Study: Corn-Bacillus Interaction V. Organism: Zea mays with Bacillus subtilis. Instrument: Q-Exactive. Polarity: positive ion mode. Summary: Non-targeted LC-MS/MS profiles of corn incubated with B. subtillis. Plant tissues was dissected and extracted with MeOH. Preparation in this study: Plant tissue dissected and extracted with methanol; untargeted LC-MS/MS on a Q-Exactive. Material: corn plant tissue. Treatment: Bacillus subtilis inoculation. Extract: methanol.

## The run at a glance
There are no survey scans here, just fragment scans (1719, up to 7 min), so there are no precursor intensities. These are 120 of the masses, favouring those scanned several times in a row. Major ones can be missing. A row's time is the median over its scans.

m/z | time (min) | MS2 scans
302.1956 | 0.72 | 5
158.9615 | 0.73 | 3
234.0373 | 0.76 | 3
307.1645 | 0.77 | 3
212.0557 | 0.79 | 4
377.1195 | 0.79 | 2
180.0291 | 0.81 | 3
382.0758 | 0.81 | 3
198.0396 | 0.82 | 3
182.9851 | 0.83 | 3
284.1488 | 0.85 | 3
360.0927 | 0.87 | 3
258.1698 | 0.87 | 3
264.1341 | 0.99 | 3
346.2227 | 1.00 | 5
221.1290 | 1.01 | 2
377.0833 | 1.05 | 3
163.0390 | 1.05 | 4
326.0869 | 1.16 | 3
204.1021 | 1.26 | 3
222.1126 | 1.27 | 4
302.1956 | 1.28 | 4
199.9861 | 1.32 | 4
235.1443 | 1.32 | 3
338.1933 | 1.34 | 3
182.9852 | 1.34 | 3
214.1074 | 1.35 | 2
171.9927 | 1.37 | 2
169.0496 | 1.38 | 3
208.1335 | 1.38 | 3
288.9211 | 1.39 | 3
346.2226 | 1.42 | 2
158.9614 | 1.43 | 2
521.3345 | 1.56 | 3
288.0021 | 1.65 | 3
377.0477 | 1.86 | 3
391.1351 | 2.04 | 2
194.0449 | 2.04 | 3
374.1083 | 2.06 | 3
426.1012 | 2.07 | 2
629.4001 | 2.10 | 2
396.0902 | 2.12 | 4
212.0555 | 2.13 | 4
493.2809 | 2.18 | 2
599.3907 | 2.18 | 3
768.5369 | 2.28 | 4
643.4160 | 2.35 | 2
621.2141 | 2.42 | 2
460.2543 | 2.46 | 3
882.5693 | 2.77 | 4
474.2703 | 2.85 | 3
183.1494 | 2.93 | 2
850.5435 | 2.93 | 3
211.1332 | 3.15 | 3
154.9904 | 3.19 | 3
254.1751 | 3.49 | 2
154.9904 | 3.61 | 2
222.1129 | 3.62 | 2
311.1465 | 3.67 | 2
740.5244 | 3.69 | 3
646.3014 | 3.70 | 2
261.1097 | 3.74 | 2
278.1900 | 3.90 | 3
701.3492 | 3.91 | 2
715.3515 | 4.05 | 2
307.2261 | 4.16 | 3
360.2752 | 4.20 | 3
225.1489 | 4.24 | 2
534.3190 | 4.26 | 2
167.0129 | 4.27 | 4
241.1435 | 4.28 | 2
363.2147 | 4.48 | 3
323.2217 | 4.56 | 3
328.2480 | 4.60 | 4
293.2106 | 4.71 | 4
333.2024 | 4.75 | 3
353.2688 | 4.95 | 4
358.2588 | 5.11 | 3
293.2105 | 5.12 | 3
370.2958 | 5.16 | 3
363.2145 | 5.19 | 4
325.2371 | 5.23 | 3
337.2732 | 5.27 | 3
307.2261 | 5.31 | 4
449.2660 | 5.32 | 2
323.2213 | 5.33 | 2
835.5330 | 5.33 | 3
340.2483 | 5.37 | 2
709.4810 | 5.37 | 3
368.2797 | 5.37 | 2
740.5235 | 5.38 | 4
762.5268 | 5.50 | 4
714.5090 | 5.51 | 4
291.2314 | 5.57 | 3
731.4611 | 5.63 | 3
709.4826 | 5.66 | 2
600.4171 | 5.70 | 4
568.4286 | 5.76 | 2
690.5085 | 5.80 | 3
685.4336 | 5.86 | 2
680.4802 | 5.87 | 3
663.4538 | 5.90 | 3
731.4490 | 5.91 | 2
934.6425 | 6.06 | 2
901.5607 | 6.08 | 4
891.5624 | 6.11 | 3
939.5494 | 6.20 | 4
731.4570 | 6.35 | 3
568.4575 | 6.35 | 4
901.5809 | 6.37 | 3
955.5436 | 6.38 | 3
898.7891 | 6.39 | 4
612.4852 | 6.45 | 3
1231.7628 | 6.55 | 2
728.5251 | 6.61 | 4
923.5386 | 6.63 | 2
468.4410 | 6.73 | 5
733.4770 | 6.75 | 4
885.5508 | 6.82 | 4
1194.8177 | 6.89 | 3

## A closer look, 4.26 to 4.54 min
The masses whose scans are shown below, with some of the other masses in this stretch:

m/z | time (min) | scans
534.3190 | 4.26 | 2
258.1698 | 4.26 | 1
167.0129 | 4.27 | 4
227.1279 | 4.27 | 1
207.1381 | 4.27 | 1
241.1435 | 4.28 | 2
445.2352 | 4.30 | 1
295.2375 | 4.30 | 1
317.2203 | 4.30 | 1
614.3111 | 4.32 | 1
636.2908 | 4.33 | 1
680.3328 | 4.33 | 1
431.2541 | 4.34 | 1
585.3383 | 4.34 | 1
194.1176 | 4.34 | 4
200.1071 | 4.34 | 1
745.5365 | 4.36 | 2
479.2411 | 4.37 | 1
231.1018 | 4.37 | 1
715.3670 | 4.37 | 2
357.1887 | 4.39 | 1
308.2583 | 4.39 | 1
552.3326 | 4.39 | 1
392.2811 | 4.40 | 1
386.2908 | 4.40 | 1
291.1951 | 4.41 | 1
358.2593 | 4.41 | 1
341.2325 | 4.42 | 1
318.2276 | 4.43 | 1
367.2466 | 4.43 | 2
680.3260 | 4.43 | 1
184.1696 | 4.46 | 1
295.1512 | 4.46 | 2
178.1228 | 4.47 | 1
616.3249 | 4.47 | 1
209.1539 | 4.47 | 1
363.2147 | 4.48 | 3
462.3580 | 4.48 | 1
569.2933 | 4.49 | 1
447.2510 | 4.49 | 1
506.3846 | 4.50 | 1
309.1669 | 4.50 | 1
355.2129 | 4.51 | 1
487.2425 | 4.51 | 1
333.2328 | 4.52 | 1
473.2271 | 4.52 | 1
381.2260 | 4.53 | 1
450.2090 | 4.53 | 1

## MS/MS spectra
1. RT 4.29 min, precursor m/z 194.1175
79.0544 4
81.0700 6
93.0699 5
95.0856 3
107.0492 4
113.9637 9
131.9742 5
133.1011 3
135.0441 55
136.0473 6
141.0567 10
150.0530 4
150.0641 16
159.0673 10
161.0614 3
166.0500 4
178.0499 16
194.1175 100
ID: Composition C11H16NO2+; not identified further.

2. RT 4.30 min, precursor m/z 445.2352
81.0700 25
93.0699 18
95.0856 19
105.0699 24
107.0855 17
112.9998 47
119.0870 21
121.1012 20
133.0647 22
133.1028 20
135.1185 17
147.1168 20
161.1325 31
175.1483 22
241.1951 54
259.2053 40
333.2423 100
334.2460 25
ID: Ion C22H38O7P+, likely [M+H]+ of C22H37O7P; structure open. (p = 0.85).
Fragment ions: 81.0700 C6H9+ | 93.0699 C7H9+ | 95.0856 C7H11+ | 105.0699 C8H9+ | 107.0855 C8H11+ | 112.9998 CH6O4P+ | 121.1012 C9H13+ | 133.0647 C9H9O+ | 147.1168 C11H15+ | 161.1325 C12H17+ | 175.1483 C13H19+ | 241.1951 C18H25+ | 259.2053 C18H27O+ (C4H11O6P lost) | 333.2423 C21H33O3+ (CH5O4P lost)
Ranked candidates for C22H37O7P [M+H]+: CCC=CCC=CCC=CCC=CCCCCC(=O)OCC(O)COP(=O)(O)OC (in silico) 0.08 | CCC=CCC=CCC=CCC=CCCCCC(=O)OC(CO)COP(=O)(O)OC (in silico) 0.03 | other 0.89

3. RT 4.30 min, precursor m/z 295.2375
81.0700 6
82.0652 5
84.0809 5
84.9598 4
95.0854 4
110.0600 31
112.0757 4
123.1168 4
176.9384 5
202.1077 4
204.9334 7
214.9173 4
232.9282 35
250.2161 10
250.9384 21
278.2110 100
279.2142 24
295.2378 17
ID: Best ion formula, uncertain: C17H31N2O2+. (p = 0.65).
Fragment ions: 81.0700 C6H9+ | 82.0652 C5H8N+ | 84.0809 C5H10N+ | 95.0854 C7H11+ | 110.0600 C6H8NO+ (C11H23NO lost) | 250.2161 C16H28NO+ (CH3NO lost) | 278.2110 C17H28NO2+ (NH3 lost) | 295.2378 precursor

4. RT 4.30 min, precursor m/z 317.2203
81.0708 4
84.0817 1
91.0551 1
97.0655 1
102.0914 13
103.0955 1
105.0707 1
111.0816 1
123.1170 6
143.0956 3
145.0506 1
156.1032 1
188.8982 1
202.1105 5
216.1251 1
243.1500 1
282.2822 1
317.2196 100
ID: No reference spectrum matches. No confident formula. Small ions: 105.0707 C8H9+, 102.0914 C5H12NO+, 97.0655 C6H9O+.

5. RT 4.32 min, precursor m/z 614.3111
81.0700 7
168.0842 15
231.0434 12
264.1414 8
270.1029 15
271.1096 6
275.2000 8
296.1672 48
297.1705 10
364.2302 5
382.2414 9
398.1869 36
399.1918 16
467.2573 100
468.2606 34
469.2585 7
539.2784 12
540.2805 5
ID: Ion C29H48N3O9S+, likely [M+H]+ of C29H47N3O9S; structure open. (p = 0.75). Likely class: Carboxylic acids and derivatives. This ion alone may not settle the call.
Fragment ions: 81.0700 C6H9+ | 168.0842 C9H14NS+ | 264.1414 C15H22NOS+ | 270.1029 C18H12N3+ | 275.2000 C18H27O2+ | 296.1672 C16H26NO2S+ | 364.2302 C21H34NO2S+ | 382.2414 C21H36NO3S+ | 398.1869 C19H30N2O5S+• | 467.2573 C24H39N2O5S+ (C5H9NO4 lost) | 539.2784 C27H43N2O7S+ (C2H5NO2 lost)

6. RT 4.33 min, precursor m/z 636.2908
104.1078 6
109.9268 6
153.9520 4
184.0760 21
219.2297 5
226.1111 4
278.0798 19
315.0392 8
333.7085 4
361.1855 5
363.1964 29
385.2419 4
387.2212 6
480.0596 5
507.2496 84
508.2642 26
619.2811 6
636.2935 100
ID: Appears at about the same time as scan 5, and the two masses fit one molecule, C29H47N3O9S, as [M+H]+ there and [M+Na]+ here. The ion is then C29H47N3NaO9S+.
Fragment ions: 104.1078 C5H14NO+ | 226.1111 C8H20NO4S+ | 361.1855 C17H29O8+ | 507.2496 C24H40N2NaO6S+ (C5H7NO3 lost) | 636.2935 precursor

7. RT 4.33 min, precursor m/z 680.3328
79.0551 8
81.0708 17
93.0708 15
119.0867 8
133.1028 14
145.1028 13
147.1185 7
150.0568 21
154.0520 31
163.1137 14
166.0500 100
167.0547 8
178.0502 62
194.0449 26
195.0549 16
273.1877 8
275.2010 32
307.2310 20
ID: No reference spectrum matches. No confident formula.

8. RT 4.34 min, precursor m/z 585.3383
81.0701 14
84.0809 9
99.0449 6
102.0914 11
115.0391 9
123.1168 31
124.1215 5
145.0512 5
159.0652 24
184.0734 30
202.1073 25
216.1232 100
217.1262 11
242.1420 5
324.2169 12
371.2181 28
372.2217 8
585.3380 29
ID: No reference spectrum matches. Tentative formulas, best first: C29H49N2O10+ 0.17. Small ions: 115.0391 C5H7O3+, 102.0914 C5H12NO+, 84.0809 C5H10N+, 81.0701 C6H9+.

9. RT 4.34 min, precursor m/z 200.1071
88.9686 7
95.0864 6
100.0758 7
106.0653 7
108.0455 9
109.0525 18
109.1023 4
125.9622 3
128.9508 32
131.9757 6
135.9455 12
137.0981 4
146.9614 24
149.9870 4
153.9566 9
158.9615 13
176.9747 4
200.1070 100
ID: Ion C13H14NO+, likely [M+H]+ of C13H13NO; structure open.

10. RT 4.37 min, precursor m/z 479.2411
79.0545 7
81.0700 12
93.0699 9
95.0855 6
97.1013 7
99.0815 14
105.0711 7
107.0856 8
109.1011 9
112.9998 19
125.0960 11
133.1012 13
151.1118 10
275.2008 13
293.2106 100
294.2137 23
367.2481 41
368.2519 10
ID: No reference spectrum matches. No confident formula. Small ions: 151.1118 C10H15O+, 133.1012 C10H13+, 125.0960 C8H13O+, 109.1011 C8H13+, 107.0856 C8H11+, 97.1013 C7H13+, 95.0855 C7H11+, 93.0699 C7H9+, 81.0700 C6H9+, 79.0545 C6H7+.

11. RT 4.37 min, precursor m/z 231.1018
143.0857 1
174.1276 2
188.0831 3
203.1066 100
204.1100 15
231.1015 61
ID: Ion C14H15O3+, likely [M+H]+ of C14H14O3; structure open. (p = 0.85).
Fragment ions: 203.1066 C13H15O2+ (CO lost) | 231.1015 precursor

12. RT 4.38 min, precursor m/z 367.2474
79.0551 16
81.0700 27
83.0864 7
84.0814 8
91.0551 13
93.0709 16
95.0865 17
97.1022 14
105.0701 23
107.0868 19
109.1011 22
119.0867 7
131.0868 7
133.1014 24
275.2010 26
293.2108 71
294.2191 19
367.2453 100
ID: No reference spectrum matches. No confident formula. Small ions: 133.1014 C10H13+, 109.1011 C8H13+, 105.0701 C8H9+, 84.0814 C5H10N+, 81.0700 C6H9+.

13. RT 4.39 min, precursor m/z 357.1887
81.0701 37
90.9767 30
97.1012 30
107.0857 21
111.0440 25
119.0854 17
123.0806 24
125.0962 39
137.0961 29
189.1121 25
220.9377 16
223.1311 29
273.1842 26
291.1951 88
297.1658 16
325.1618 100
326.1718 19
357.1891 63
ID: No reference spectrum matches. No confident formula. Mass differences fit CH4O to 325.1618. Small ions: 137.0961 C9H13O+, 125.0962 C8H13O+, 123.0806 C8H11O+, 119.0854 C9H11+, 111.0440 C6H7O2+, 107.0857 C8H11+, 97.1012 C7H13+, 81.0701 C6H9+.

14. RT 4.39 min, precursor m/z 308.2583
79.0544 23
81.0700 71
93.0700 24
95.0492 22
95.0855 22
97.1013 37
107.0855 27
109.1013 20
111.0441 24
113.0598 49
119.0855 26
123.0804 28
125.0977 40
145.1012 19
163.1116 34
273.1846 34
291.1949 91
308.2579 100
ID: Composition C19H34NO2+; not identified further. (p = 0.98).
Fragment ions: 79.0544 C6H7+ | 81.0700 C6H9+ | 93.0700 C7H9+ | 95.0492 C6H7O+ | 95.0855 C7H11+ | 97.1013 C7H13+ | 107.0855 C8H11+ | 109.1013 C8H13+ (C11H21NO2 lost) | 111.0441 C6H7O2+ (C13H27N lost) | 113.0598 C6H9O2+ (C13H25N lost) | 119.0855 C9H11+ (C10H23NO2 lost) | 123.0804 C8H11O+ (C11H23NO lost) | 145.1012 C11H13+ | 163.1116 C11H15O+ (C8H19NO lost) | 308.2579 precursor

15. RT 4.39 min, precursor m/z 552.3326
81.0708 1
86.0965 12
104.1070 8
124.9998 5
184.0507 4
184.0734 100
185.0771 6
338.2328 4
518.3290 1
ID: Tentatively the lipid PC 18:1;O (C26H50NO9P, [M+H]+). (p = 0.73).
Fragment ions: 86.0965 C5H12N+ | 104.1070 C5H14NO+ | 124.9998 C2H6O4P+ | 184.0734 C5H15NO4P+

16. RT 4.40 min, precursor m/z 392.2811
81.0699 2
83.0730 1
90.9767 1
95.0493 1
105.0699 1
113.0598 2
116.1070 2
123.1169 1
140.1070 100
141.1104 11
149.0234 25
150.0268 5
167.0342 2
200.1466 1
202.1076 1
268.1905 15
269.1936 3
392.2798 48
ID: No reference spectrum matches. Tentative formulas, best first: C23H38NO4+ 0.22. Small ions: 140.1070 C8H14NO+.

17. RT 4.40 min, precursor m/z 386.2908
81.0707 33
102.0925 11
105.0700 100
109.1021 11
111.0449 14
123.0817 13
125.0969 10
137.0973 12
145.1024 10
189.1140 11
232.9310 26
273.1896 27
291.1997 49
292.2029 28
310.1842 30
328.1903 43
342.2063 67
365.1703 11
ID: Best ion formula, uncertain: C21H40NO5+. This scan alone may not settle the call.

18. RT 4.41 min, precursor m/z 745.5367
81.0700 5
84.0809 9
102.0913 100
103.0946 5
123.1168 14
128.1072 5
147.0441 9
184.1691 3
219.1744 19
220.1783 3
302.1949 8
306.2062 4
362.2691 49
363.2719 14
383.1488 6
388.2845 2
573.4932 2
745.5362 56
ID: Best ion formula, uncertain: C43H73N2O8+. (p = 0.74).
Fragment ions: 81.0700 C6H9+ | 84.0809 C5H10N+ | 102.0913 C5H12NO+ | 128.1072 C7H14NO+ | 147.0441 C9H7O2+ | 219.1744 C15H23O+ | 302.1949 C15H28NO5+ | 306.2062 C18H28NO3+ | 362.2691 C22H36NO3+ | 383.1488 C22H23O6+ | 745.5362 precursor

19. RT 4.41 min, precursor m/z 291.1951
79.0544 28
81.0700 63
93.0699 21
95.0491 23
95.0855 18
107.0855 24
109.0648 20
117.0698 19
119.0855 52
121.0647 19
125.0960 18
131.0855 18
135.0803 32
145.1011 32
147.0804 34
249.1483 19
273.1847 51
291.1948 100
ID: Composition C18H27O3+; not identified further. (p = 1.00).
Fragment ions: 79.0544 C6H7+ | 81.0700 C6H9+ | 93.0699 C7H9+ (C11H18O3 lost) | 95.0491 C6H7O+ (C12H20O2 lost) | 95.0855 C7H11+ (C11H16O3 lost) | 107.0855 C8H11+ (C10H16O3 lost) | 109.0648 C7H9O+ (C11H18O2 lost) | 117.0698 C9H9+ (C9H18O3 lost) | 119.0855 C9H11+ (C9H16O3 lost) | 121.0647 C8H9O+ (C10H18O2 lost) | 125.0960 C8H13O+ (C10H14O2 lost) | 131.0855 C10H11+ (C8H16O3 lost) | 135.0803 C9H11O+ (C9H16O2 lost) | 145.1011 C11H13+ (C7H14O3 lost) | 147.0804 C10H11O+ (C8H16O2 lost) | 249.1483 C15H21O3+ (C3H6 lost) | 273.1847 C18H25O2+ (H2O lost) | 291.1948 precursor

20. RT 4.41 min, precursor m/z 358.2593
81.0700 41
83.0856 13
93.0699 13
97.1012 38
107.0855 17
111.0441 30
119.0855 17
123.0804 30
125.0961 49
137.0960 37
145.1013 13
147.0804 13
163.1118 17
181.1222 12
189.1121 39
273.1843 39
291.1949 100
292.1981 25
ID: Ion C19H36NO5+, likely [M+NH4]+ of C19H32O5; structure open. (p = 0.99).
Fragment ions: 81.0700 C6H9+ | 83.0856 C6H11+ | 93.0699 C7H9+ | 97.1012 C7H13+ | 107.0855 C8H11+ | 111.0441 C6H7O2+ | 119.0855 C9H11+ | 123.0804 C8H11O+ | 125.0961 C8H13O+ | 137.0960 C9H13O+ | 145.1013 C11H13+ | 147.0804 C10H11O+ | 163.1118 C11H15O+ | 181.1222 C11H17O2+ (C8H19NO3 lost) | 189.1121 C9H17O4+ (C10H19NO lost) | 273.1843 C18H25O2+ | 291.1949 C18H27O3+

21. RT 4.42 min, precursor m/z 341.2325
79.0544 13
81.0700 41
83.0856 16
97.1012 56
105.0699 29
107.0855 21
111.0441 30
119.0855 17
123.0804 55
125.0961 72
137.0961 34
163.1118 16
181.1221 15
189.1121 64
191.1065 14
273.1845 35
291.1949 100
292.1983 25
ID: Elutes with scan 20, and together they fit one molecule, C19H32O5, as [M+NH4]+ there and [M+H]+ here. The ion is then C19H33O5+.
Fragment ions: 79.0544 C6H7+ | 81.0700 C6H9+ | 83.0856 C6H11+ | 97.1012 C7H13+ | 105.0699 C8H9+ | 107.0855 C8H11+ | 111.0441 C6H7O2+ | 119.0855 C9H11+ | 123.0804 C8H11O+ | 125.0961 C8H13O+ | 137.0961 C9H13O+ | 163.1118 C11H15O+ (C8H18O4 lost) | 181.1221 C11H17O2+ (C8H16O3 lost) | 189.1121 C9H17O4+ (C10H16O lost) | 273.1845 C18H25O2+ | 291.1949 C18H27O3+

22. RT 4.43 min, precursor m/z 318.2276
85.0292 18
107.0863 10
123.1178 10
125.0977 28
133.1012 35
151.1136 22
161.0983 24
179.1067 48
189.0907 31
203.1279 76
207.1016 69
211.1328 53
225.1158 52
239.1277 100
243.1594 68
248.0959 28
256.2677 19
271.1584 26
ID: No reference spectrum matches. No confident formula.

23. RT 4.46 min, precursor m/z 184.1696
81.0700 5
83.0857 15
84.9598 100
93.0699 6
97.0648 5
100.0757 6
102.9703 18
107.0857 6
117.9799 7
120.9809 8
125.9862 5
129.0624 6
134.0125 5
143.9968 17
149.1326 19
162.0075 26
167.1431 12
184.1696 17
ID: Best ion formula, uncertain: C11H22NO+. This spectrum alone may not be enough to confirm it. Much of the strong signal is not assigned to this ion.

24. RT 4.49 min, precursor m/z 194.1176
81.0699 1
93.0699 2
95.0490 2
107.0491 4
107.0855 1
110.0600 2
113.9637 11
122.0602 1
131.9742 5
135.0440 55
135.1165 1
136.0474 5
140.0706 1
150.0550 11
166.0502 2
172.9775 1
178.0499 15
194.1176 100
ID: Ion C11H16NO2+, likely [M+H]+ of C11H15NO2; structure open. (p = 0.74).
Fragment ions: 107.0491 C7H7O+ (C4H9NO lost) | 135.0440 C8H7O2+ (C3H9N lost) | 150.0550 C8H8NO2+ (C3H8 lost) | 194.1176 precursor

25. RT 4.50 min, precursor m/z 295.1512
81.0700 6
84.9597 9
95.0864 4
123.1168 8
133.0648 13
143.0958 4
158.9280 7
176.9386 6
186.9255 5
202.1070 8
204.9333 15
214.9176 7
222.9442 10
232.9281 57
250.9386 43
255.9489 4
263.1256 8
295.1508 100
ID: Ion C14H24NaO5+, likely [M+Na]+ of C14H24O5; structure open. Much of the strong signal is not assigned to this ion.

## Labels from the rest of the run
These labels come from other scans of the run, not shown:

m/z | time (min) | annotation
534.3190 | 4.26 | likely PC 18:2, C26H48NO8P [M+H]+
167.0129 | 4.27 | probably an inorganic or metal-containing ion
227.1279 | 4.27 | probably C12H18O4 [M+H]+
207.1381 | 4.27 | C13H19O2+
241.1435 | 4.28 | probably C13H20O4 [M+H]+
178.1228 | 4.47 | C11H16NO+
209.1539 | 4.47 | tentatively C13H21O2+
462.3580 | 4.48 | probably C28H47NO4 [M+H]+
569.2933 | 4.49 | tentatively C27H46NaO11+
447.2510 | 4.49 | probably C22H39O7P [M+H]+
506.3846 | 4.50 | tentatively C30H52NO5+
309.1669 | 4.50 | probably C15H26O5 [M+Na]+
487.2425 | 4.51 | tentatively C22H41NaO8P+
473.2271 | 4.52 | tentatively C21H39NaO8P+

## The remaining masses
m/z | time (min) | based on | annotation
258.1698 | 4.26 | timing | probably [M+NH4]+ of the molecule that gives 241.1435 (C13H20O4)
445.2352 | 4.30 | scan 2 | probably C22H37O7P [M+H]+
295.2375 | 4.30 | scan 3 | tentatively C17H31N2O2+
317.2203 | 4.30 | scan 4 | unknown
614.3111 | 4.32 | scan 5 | probably C29H47N3O9S [M+H]+
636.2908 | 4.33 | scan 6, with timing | probably [M+Na]+ of the molecule that gives 614.3111 (C29H47N3O9S)
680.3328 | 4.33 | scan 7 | unknown
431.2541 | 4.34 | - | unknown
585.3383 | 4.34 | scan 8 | unknown
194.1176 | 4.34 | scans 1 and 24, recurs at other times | probably C11H15NO2 [M+H]+ (perhaps background, or a peak's tail)
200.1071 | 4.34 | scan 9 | probably C13H13NO [M+H]+
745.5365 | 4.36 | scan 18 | tentatively C43H73N2O8+
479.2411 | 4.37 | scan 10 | unknown
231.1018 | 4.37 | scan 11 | probably C14H14O3 [M+H]+
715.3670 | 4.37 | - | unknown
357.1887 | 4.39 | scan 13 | unknown
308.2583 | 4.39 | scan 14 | C19H34NO2+
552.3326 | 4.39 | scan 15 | tentatively PC 18:1;O, C26H50NO9P [M+H]+
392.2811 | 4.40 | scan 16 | unknown
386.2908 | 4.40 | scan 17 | tentatively C21H40NO5+
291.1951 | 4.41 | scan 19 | C18H27O3+
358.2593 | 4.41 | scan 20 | probably C19H32O5 [M+NH4]+
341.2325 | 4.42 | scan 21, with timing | probably [M+H]+ of the molecule that gives 358.2593 (C19H32O5)
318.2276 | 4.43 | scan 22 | unknown
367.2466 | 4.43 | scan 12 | unknown
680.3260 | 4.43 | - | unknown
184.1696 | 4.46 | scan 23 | tentatively C11H22NO+ (the spectrum may be mixed)
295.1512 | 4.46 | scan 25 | probably C14H24O5 [M+Na]+ (the spectrum may be mixed)
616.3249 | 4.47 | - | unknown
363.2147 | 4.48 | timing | probably [M+Na]+ of the molecule that gives 358.2593 (C19H32O5)
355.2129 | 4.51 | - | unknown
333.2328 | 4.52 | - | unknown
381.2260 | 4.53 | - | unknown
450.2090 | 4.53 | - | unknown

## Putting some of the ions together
- At 4.28 min, 2 masses probably come from one molecule, C13H20O4: 241.1435 [M+H]+ and 258.1698 [M+NH4]+.
- At 4.32 min, 2 masses probably come from one molecule, C29H47N3O9S: 614.3111 [M+H]+ and 636.2908 [M+Na]+.
- At 4.41 min, 3 masses probably come from one molecule, C19H32O5: 358.2593 [M+NH4]+, 341.2325 [M+H]+ and 363.2147 [M+Na]+.